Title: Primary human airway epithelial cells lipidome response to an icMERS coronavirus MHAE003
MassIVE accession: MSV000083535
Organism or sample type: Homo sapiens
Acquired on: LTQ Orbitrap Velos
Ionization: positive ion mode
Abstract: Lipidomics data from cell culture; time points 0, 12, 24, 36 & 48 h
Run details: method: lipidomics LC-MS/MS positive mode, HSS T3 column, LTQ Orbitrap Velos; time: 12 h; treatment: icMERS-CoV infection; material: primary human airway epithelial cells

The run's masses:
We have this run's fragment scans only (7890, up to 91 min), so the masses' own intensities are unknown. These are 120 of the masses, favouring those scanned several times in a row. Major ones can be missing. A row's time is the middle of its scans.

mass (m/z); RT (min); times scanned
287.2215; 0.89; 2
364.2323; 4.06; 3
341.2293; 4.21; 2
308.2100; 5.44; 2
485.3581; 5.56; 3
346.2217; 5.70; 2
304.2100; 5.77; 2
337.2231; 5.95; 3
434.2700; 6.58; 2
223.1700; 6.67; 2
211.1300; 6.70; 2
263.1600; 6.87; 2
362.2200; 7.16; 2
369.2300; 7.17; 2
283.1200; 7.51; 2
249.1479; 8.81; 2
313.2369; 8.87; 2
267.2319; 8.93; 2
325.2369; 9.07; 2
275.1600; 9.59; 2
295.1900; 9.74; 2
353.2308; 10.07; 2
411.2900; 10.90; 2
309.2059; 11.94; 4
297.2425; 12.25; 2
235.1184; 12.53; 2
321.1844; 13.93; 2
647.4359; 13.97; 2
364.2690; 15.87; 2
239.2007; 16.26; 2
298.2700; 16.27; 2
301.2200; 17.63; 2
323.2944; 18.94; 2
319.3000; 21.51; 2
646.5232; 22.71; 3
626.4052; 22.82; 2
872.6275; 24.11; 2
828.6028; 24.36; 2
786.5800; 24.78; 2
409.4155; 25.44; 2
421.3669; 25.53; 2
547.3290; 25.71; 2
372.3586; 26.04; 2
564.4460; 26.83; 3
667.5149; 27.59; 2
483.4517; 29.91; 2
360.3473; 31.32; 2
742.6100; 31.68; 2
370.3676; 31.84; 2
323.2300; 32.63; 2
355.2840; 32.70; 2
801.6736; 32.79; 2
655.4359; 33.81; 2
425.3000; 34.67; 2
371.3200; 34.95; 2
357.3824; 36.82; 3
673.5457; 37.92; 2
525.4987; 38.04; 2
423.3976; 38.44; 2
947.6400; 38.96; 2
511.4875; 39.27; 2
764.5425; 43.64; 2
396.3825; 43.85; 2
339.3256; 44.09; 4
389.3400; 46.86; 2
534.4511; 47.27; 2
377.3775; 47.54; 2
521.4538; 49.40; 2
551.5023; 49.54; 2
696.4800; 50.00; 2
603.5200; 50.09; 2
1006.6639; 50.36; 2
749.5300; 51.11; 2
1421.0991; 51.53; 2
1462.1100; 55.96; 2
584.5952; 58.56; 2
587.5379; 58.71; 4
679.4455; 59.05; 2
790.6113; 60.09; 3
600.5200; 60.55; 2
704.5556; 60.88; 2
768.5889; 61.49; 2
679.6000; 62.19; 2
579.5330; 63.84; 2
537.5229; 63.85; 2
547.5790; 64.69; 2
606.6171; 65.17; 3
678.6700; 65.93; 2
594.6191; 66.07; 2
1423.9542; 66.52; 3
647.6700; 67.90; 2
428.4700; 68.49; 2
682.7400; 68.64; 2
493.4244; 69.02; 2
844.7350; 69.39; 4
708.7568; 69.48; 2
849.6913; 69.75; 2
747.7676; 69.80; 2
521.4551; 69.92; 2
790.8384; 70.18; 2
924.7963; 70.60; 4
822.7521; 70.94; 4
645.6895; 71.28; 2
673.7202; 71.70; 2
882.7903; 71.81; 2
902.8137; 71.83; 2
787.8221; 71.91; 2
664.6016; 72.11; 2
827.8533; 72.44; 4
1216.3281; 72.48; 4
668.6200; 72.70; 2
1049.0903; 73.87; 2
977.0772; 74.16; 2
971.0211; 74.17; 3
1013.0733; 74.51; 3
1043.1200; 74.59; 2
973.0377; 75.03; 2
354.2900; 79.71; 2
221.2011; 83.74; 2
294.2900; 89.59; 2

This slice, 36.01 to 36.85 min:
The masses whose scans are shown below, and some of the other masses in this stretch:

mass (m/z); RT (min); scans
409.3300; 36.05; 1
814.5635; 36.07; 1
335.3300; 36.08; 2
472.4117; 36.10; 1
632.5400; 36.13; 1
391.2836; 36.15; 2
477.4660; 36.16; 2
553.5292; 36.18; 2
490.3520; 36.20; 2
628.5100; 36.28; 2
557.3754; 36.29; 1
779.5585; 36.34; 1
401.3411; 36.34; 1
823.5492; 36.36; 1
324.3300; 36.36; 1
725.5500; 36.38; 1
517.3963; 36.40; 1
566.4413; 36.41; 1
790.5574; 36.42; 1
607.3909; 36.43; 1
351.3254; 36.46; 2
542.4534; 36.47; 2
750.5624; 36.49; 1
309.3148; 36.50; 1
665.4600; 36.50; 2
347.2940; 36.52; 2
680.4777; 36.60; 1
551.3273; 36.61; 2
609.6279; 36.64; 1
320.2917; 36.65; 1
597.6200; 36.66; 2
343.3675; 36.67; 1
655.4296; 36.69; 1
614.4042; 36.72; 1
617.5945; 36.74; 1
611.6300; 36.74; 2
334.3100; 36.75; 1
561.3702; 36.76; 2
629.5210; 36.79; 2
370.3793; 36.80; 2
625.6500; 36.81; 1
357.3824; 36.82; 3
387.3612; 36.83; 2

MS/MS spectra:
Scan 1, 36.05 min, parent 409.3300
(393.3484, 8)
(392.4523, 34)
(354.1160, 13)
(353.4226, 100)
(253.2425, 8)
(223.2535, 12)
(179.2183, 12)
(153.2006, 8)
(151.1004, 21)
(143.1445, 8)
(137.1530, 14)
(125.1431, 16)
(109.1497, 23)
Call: Best ion formula, uncertain: C25H45O4+. This scan alone may not settle the call. Much of the strong signal is not assigned to this ion.

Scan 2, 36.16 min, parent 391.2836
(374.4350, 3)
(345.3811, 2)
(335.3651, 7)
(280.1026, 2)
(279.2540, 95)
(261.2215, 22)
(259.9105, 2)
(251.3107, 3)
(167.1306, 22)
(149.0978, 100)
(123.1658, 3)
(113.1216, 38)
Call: Best ion formula, uncertain: C24H39O4+. Much of the strong signal is not assigned to this ion.

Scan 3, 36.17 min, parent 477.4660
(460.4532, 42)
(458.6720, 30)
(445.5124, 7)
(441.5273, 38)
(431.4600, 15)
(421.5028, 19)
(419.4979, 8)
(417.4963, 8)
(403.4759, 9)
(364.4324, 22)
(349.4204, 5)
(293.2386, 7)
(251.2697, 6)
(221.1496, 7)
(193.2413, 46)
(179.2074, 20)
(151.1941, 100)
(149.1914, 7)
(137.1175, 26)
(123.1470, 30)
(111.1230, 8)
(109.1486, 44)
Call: Best ion formula, uncertain: C32H61O2+. This scan alone may not settle the call. Much of the strong signal is not assigned to this ion.

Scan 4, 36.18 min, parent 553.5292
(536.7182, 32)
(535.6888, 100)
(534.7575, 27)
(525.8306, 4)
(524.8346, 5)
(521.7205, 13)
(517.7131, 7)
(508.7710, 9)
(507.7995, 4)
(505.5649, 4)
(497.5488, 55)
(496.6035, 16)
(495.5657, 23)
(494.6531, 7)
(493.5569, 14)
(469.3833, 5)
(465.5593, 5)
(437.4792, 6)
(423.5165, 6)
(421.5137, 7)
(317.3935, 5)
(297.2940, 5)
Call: Likely inorganic or metal-containing ion.

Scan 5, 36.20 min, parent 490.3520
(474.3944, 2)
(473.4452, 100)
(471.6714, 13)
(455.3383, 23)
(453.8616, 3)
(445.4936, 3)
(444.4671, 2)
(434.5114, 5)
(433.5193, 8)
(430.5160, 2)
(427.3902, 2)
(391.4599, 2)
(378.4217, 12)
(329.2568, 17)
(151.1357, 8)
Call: Best ion formula, uncertain: C29H48NO5+. This scan alone may not settle the call.

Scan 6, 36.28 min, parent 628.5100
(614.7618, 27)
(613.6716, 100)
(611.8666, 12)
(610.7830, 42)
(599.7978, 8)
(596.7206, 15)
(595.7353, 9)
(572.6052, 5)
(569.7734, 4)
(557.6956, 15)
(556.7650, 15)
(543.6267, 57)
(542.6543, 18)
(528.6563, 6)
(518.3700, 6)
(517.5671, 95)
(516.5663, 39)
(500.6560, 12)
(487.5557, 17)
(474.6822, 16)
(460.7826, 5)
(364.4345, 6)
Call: Likely inorganic or metal-containing ion.

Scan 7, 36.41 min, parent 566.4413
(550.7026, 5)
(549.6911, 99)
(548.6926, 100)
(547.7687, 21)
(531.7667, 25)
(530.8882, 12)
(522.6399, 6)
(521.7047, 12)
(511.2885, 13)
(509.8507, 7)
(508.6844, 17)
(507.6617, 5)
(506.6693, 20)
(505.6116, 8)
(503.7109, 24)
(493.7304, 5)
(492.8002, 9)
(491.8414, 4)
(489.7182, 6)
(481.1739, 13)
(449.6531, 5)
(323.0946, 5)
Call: Best ion formula, uncertain: C33H60NO6+. This scan alone may not settle the call. Much of the strong signal is not assigned to this ion.

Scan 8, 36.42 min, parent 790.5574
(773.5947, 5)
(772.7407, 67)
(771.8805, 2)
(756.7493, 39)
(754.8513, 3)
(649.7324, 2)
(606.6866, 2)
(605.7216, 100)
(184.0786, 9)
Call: Best ion formula, uncertain: C42H81NO10P+. Much of the strong signal is not assigned to this ion.

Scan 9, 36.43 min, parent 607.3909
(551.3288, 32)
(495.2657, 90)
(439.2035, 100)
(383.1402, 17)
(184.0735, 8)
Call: C38H56O4P+; most likely C38H55O4P as [M+H]+. No structure assigned. Class: Organic phosphoric acids and derivatives.
Structure candidates for C38H55O4P [M+H]+, most likely first:
  CC(C)(C)c1ccc(OP(=O)(Oc2ccc(C(C)(C)C)cc2C(C)(C)C)Oc2ccc(C(C)(C)C)cc2C(C)(C)C)cc1 (in silico) (0.16)
  (2-tert-butylphenyl) bis(2,4-ditert-butylphenyl) phosphate, CC(C)(C)c1ccc(OP(=O)(Oc2ccccc2C(C)(C)C)Oc2ccc(C(C)(C)C)cc2C(C)(C)C)c(C(C)(C)C)c1 (0.04)
  other (0.80)
Assigned peaks:
  383.1402 C22H24O4P+
  439.2035 C26H32O4P+
  495.2657 C30H40O4P+
  551.3288 C34H48O4P+ (loss of C4H8)

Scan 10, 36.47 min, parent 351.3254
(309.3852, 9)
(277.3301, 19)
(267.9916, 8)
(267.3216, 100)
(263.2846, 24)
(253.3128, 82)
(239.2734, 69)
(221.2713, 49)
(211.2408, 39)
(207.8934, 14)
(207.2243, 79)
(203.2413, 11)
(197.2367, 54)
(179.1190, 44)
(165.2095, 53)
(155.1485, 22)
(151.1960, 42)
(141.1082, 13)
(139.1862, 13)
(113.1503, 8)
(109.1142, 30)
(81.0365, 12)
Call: The ion is C23H43O2+. This scan alone may not settle the call. Much of the strong signal is not assigned to this ion.

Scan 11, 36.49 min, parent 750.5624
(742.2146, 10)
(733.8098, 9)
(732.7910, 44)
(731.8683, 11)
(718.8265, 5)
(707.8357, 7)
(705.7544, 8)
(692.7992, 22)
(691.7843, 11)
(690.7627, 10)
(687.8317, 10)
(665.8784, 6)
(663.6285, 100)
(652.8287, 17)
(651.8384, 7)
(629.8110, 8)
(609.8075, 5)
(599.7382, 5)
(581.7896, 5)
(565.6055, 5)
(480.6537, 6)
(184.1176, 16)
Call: The ion is C40H81NO9P+. This scan alone may not settle the call. Much of the strong signal is not assigned to this ion.

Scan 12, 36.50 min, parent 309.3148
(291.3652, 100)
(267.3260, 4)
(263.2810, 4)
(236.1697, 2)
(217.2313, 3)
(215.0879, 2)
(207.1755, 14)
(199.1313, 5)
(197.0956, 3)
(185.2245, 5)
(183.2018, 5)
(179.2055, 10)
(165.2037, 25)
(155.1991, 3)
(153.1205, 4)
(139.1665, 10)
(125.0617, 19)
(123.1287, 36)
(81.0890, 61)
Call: The ion is C21H41O+. This scan alone may not settle the call. Much of the strong signal is not assigned to this ion.

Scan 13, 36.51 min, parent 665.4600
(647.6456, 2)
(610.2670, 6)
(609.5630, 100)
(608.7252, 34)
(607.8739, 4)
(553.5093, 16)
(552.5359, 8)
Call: Best ion formula, uncertain: C42H64O4P+. The selected precursor is its M+2 isotope peak.

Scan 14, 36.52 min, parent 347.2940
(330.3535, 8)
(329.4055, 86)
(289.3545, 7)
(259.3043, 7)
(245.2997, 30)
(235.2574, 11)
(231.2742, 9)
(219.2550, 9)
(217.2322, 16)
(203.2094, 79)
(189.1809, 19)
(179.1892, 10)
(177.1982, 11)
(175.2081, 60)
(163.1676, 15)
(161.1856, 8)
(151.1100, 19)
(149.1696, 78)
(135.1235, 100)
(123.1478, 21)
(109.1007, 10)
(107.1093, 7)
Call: The ion is C23H39O2+. This scan alone may not settle the call. Much of the strong signal is not assigned to this ion.

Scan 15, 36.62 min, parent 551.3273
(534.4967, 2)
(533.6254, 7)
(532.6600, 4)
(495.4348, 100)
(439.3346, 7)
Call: The ion is C34H48O4P+. This scan alone may not settle the call. Much of the strong signal is not assigned to this ion.

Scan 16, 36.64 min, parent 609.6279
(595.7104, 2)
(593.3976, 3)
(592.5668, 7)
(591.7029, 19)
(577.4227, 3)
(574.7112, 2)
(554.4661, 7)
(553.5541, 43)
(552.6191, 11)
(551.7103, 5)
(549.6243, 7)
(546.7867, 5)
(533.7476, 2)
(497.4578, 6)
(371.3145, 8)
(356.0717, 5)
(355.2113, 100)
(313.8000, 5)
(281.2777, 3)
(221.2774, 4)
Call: Likely siloxane background ion. This scan alone may not settle the call.

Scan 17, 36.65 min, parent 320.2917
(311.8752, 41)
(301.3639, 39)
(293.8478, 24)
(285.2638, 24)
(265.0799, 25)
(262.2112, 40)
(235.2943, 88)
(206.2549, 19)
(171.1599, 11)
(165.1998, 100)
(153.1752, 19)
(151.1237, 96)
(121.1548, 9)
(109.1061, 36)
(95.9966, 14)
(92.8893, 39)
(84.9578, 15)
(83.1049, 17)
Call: Not annotated.

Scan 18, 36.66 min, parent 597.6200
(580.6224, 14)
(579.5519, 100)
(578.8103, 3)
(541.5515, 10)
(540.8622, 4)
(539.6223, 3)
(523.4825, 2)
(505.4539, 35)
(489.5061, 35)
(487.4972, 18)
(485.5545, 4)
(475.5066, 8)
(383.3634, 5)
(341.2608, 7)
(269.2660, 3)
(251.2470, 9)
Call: Likely inorganic or metal-containing ion.

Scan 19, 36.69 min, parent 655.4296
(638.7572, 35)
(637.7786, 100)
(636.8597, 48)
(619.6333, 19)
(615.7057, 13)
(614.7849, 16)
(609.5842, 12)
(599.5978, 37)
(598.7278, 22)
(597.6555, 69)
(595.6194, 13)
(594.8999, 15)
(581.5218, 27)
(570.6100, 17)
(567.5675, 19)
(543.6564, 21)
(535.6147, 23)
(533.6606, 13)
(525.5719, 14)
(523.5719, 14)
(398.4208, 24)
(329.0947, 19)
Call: Best ion formula, uncertain: C38H59N2O7+. This ion alone may not settle the call.

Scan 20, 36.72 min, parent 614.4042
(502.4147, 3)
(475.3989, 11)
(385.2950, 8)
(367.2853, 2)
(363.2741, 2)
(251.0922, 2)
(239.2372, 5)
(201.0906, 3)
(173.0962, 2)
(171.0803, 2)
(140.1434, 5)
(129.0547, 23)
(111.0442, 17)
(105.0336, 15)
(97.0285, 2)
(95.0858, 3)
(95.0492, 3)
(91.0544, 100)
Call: C36H56NO7+; most likely C36H52O7 as [M+NH4]+. No structure assigned.
Structure candidates for C36H52O7 [M+NH4]+, most likely first:
  CCCCCCCCCCCCCCCC(=O)OCC(O)C1OC(c2ccccc2)OC2COC(c3ccccc3)OC21 (0.18)
  CC(C)CCCCCCCCCCCCC(=O)OCC(O)C1OC(c2ccccc2)OC2COC(c3ccccc3)OC21 (0.10)
  other (0.72)
Assigned peaks:
  91.0544 C7H7+
  105.0336 C7H5O+
  111.0442 C6H7O2+
  129.0547 C6H9O3+
  239.2372 C16H31O+
  385.2950 C22H41O5+

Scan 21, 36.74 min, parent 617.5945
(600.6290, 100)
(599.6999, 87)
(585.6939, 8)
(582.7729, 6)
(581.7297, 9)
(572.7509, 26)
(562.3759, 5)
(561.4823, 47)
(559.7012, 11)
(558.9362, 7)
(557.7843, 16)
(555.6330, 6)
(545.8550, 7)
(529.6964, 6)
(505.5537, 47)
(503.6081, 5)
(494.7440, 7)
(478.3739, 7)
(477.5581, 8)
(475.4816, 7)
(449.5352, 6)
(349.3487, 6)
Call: Likely inorganic or metal-containing ion.

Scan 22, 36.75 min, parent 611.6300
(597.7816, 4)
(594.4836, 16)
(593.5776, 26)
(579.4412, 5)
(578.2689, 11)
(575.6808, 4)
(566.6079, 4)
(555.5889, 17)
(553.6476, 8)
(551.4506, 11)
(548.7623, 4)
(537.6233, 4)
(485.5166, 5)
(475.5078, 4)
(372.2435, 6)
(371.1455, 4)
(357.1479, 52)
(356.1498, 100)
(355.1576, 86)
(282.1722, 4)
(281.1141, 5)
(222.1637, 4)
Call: Likely siloxane background ion. This scan alone may not settle the call.

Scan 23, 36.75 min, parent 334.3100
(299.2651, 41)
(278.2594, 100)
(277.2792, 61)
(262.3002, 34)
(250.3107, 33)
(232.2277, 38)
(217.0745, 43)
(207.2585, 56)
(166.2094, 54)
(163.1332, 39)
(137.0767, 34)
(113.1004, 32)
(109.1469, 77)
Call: Best ion formula, uncertain: C22H40NO+.

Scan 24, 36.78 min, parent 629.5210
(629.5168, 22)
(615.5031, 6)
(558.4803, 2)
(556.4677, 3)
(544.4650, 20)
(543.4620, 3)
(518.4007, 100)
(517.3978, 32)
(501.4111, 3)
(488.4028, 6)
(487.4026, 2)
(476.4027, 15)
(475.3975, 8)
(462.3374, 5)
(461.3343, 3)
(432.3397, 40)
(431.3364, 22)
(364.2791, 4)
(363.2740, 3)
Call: Likely inorganic or metal-containing ion. This scan alone may not settle the call.

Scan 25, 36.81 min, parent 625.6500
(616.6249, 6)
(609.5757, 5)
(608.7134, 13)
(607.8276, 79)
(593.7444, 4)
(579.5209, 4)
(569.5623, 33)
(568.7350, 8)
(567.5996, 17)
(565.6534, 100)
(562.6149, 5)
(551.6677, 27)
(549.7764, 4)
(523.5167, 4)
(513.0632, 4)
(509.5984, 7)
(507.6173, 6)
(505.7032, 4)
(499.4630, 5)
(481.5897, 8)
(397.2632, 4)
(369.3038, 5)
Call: Likely inorganic or metal-containing ion.

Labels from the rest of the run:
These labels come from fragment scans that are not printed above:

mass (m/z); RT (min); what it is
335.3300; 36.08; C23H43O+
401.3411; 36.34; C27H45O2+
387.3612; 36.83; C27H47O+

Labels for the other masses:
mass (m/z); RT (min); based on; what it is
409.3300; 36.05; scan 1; tentatively C25H45O4+ (the spectrum may be mixed)
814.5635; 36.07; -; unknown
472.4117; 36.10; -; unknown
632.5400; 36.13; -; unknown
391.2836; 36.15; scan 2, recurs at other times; tentatively C24H39O4+ (the spectrum may be mixed) (perhaps background, or a peak's tail)
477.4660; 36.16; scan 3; tentatively C32H61O2+ (the spectrum may be mixed)
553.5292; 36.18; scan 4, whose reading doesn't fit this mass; unknown
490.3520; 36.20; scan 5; tentatively C29H48NO5+
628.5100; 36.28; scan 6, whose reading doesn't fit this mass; unknown
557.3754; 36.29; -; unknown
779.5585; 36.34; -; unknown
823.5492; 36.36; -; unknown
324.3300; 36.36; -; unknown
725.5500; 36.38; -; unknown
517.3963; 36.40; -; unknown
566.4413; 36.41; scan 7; tentatively C33H60NO6+ (the spectrum may be mixed)
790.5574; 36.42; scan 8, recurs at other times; tentatively C42H81NO10P+ (the spectrum may be mixed) (perhaps background, or a peak's tail)
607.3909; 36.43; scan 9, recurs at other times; probably C38H55O4P [M+H]+ (perhaps background, or a peak's tail)
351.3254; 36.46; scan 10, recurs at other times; probably C23H43O2+ (the spectrum may be mixed) (perhaps background, or a peak's tail)
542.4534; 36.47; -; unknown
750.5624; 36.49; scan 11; probably C40H81NO9P+ (the spectrum may be mixed)
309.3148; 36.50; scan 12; probably C21H41O+ (the spectrum may be mixed)
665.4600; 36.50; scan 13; perhaps an isotope peak of C42H64O4P+
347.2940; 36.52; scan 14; probably C23H39O2+ (the spectrum may be mixed)
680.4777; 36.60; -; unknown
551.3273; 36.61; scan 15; probably C34H48O4P+ (the spectrum may be mixed)
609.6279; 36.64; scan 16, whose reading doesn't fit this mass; unknown
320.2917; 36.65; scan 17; unknown
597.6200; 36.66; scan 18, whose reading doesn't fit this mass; unknown
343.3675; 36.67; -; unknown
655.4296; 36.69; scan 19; tentatively C38H59N2O7+
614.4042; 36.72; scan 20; probably C36H52O7 [M+NH4]+
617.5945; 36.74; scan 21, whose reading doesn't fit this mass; unknown
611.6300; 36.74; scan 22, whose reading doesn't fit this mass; unknown
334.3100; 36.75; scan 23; tentatively C22H40NO+
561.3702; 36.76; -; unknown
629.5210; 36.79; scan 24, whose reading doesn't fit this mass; unknown
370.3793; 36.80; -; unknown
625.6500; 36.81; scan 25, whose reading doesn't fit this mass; unknown
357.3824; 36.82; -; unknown